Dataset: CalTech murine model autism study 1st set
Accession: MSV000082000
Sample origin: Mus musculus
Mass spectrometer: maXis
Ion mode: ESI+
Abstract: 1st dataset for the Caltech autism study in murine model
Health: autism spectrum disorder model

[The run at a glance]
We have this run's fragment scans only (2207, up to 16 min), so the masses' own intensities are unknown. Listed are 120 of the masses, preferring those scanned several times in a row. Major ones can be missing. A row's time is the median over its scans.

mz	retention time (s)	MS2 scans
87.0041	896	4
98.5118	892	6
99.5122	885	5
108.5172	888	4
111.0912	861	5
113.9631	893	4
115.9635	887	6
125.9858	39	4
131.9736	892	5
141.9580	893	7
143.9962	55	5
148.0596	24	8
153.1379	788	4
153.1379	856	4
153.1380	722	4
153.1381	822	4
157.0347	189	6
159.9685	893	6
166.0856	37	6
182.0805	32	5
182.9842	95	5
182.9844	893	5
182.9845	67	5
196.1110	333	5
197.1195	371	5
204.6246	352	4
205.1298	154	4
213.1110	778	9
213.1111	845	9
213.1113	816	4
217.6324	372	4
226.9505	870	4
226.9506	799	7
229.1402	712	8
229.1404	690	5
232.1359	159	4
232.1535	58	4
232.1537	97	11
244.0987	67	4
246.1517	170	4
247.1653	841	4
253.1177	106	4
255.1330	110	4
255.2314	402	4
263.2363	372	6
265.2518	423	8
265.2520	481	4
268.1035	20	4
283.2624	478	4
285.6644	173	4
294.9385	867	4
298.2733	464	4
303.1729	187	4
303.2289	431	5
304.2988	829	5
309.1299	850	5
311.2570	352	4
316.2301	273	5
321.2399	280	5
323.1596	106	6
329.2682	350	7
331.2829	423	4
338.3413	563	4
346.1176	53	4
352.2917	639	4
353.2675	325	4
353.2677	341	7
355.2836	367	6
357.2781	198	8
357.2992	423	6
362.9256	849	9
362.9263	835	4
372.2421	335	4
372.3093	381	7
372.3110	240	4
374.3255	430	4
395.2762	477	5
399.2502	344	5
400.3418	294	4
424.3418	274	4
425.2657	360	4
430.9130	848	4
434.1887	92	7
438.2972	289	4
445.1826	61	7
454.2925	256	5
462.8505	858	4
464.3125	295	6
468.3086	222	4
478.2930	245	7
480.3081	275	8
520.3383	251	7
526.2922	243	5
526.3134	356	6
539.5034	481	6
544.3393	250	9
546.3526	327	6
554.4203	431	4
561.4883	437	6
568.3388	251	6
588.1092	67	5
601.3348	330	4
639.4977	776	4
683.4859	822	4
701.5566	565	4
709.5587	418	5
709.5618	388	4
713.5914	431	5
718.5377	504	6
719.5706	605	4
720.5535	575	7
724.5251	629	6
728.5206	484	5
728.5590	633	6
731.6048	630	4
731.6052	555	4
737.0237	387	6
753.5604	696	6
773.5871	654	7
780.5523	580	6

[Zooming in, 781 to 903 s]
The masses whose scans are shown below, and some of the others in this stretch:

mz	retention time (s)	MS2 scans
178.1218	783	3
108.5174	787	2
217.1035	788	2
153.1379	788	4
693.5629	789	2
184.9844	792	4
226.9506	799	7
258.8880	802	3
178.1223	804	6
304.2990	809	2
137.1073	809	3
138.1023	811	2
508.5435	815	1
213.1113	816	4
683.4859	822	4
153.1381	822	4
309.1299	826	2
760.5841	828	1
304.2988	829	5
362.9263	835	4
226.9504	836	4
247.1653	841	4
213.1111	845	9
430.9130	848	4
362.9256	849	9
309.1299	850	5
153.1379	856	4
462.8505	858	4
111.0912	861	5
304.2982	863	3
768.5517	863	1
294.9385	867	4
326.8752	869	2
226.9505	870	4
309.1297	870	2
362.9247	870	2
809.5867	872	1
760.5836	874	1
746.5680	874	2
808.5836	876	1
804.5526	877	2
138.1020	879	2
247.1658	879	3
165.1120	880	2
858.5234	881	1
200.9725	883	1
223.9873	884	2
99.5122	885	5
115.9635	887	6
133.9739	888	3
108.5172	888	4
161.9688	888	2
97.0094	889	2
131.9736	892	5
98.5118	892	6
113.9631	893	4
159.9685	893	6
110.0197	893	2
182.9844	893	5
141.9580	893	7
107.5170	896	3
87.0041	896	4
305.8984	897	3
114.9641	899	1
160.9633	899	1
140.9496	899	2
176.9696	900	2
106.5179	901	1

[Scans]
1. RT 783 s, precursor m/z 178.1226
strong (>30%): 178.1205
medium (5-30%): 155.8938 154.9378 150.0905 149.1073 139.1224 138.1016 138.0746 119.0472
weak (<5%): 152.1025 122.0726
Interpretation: Best ion formula, uncertain: C11H16NO+. This scan alone may not settle the call.

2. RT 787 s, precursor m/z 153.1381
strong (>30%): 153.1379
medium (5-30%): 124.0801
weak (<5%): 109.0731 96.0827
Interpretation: Composition C9H17N2+; not identified further.

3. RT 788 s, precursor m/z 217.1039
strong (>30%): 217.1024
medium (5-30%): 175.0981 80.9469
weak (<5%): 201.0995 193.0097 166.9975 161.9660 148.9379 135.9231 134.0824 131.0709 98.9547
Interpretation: Reads as inorganic or metal-containing ion. This scan alone may not settle the call. Confidence 0.78.

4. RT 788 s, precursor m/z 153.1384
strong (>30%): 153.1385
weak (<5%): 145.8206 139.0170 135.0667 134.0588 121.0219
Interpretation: Composition C9H17N2+; not identified further. This scan alone may not settle the call.

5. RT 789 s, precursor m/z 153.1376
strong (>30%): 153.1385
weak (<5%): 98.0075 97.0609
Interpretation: Composition C9H17N2+; not identified further. This scan alone may not settle the call.

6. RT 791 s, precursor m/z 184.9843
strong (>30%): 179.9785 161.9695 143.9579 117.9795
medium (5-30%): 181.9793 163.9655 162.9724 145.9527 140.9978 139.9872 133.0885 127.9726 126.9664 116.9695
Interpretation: Reads as inorganic or metal-containing ion. Confidence 0.80.

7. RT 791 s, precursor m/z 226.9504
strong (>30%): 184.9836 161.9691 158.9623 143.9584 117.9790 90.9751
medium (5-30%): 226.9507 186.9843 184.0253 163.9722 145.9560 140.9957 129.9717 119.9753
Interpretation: Reads as salt cluster ion. Confidence 0.80.

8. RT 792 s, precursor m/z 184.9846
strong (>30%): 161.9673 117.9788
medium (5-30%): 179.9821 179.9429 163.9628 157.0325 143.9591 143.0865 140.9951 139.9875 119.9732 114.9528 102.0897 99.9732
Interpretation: Reads as inorganic or metal-containing ion. Confidence 0.80.

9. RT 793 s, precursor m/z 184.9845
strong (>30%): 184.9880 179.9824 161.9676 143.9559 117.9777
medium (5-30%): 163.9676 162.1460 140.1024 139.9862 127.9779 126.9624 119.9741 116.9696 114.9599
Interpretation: Reads as inorganic or metal-containing ion. Confidence 0.80.

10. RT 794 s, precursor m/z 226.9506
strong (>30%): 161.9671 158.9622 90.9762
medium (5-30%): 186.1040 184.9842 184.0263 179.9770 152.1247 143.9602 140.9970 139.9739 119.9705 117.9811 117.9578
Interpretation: Reads as salt cluster ion. This scan alone may not settle the call. Confidence 0.78.

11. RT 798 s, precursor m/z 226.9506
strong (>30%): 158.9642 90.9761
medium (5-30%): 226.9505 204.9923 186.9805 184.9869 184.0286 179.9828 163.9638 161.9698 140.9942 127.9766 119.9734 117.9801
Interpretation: Reads as salt cluster ion. This scan alone may not settle the call. Confidence 0.78.

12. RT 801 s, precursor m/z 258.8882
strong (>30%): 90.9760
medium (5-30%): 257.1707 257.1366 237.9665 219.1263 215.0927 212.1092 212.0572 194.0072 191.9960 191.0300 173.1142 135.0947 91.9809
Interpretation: Likely salt cluster ion: CH5O4Cl2Na3K+. This scan alone may not settle the call. Confidence 0.94.

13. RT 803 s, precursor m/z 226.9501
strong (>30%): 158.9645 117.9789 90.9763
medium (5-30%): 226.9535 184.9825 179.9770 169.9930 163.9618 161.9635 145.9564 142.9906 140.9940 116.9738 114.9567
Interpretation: Reads as salt cluster ion. Confidence 0.80.

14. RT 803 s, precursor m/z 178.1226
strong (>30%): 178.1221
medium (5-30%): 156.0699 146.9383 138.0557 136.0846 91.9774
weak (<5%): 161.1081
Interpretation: Best ion formula, uncertain: C11H16NO+.

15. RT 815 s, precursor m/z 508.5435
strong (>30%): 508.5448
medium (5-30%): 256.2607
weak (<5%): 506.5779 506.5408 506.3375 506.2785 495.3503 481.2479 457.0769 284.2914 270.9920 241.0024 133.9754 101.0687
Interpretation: Best ion formula, uncertain: C34H70NO+.

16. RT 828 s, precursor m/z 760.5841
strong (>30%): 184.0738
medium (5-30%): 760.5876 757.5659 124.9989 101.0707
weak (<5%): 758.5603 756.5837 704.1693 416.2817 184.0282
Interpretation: Lipid: PC 34:1 (C42H82NO8P, [M+H]+).
Peaks:
  760.5876 C42H83NO8P+ (precursor)
  124.9989 C2H6O4P+

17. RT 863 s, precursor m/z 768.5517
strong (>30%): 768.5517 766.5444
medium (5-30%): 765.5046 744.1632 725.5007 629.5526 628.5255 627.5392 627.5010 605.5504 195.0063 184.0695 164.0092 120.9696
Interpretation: Best ion formula, uncertain: C41H80NNaO8P+.

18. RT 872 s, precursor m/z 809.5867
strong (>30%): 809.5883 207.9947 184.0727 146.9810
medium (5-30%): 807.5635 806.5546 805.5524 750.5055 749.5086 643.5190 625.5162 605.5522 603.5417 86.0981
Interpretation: Probably PC 38:5, C46H82NO8P, as [M+H]+. What was isolated is the M+1 isotope of that ion. Confidence 0.70.

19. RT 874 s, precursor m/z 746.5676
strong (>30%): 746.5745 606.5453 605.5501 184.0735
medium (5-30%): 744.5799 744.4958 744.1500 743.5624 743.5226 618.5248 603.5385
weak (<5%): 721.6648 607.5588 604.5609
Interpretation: Composition C41H81NO8P+; not identified further. Confidence 1.00. Class: Glycerophospholipids.
Peaks:
  746.5745 C41H81NO8P+ (precursor)
  606.5453 C38H72NO4+
  605.5501 C39H73O4+
  604.5609 C39H74NO3+
  184.0735 C5H15NO4P+

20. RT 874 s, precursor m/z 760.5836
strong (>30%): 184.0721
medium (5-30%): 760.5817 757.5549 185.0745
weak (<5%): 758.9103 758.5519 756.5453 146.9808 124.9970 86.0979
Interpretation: Likely formula C42H82NO8P ([M+H]+, ion C42H83NO8P+). Confidence 0.87. Class: Glycerophospholipids. This scan alone may not settle the call.
Peaks:
  760.5817 C42H83NO8P+ (precursor)
  184.0721 C5H15NO4P+

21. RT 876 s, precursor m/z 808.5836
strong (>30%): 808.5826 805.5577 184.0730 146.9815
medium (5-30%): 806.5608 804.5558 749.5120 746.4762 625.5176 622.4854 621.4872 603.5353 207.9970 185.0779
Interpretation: Probably PC 38:5, C46H82NO8P, as [M+H]+.

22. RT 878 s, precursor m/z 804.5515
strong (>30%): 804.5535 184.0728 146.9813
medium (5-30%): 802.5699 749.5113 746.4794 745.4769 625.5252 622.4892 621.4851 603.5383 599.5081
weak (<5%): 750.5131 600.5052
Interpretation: Composition C44H80NNaO8P+; not identified further. Confidence 0.98. Class: Glycerophospholipids.
Peaks:
  804.5535 C44H80NNaO8P+ (precursor)
  745.4769 C41H71NaO8P+
  599.5081 C34H73NaO4P+
  146.9813 C2H5NaO4P+

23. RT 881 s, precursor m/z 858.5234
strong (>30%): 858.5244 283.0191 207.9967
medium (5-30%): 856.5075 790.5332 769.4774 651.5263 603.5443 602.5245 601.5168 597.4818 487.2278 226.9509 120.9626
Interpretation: Tentatively the lipid PS 40:6 (C46H78NO10P, [M+Na]+). Confidence 0.58.
Peaks:
  858.5244 C46H78NNaO10P+ (precursor)
  207.9967 C3H8NNaO6P+

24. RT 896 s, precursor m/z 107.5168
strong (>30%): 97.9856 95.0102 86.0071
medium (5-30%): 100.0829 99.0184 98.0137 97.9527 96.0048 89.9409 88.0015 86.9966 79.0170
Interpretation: No confident formula. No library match.

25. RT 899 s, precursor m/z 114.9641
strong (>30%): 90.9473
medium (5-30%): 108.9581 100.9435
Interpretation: Reads as inorganic or metal-containing ion. Confidence 0.80.

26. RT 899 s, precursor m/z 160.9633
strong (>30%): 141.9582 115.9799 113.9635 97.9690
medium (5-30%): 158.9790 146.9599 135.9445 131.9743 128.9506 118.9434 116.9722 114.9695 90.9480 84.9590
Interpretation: Reads as inorganic or metal-containing ion. Confidence 0.80.

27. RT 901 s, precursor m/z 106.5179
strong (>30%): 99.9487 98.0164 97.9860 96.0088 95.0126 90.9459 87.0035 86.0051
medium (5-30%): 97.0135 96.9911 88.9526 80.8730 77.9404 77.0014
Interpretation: No confident formula. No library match.

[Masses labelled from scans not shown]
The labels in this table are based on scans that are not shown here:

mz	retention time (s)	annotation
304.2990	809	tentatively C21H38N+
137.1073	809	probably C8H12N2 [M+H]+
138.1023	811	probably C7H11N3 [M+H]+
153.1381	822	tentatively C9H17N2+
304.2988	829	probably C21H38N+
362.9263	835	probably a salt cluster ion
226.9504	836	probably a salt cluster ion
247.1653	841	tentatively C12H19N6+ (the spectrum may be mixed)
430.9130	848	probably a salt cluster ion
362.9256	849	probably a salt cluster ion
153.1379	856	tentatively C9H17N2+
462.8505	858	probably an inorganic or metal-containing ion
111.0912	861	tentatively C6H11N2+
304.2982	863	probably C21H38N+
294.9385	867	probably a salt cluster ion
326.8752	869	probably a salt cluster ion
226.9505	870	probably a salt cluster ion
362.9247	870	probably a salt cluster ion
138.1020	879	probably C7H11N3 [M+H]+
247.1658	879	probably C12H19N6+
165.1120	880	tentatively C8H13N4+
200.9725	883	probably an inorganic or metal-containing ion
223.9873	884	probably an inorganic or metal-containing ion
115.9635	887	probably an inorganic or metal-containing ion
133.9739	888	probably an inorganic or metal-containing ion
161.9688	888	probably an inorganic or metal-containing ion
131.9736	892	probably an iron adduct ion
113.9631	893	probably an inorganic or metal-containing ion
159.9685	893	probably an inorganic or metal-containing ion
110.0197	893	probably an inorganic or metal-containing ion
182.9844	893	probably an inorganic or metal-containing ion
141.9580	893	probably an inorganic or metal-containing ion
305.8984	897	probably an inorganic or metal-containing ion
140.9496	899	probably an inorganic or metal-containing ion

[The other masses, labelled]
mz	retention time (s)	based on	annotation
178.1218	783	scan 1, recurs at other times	tentatively C11H16NO+ (perhaps background, or a peak's tail)
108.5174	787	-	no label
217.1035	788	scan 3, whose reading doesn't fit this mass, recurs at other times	no label (perhaps background, or a peak's tail)
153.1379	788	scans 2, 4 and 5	probably C9H17N2+
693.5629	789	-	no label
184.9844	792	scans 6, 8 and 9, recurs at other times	probably an inorganic or metal-containing ion (perhaps background, or a peak's tail)
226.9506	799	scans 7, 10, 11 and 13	probably a salt cluster ion
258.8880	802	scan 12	probably a salt cluster ion
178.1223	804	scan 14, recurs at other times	tentatively C11H16NO+ (perhaps background, or a peak's tail)
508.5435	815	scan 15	tentatively C34H70NO+
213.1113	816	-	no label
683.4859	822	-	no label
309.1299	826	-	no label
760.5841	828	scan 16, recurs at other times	PC 34:1, C42H82NO8P [M+H]+ (perhaps background, or a peak's tail)
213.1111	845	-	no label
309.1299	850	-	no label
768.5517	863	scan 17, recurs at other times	tentatively C41H80NNaO8P+ (perhaps background, or a peak's tail)
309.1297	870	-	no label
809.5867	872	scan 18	perhaps an isotope peak of C46H83NO8P+
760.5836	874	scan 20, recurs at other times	probably C42H82NO8P [M+H]+ (perhaps background, or a peak's tail)
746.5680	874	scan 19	C41H81NO8P+
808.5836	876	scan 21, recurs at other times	likely PC 38:5, C46H82NO8P [M+H]+ (perhaps background, or a peak's tail)
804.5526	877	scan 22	C44H80NNaO8P+
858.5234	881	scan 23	tentatively PS 40:6, C46H78NO10P [M+Na]+
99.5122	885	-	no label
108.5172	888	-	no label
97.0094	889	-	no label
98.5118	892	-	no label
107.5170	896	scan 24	no label
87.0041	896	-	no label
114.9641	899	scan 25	probably an inorganic or metal-containing ion
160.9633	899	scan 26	probably an inorganic or metal-containing ion
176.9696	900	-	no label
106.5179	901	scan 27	no label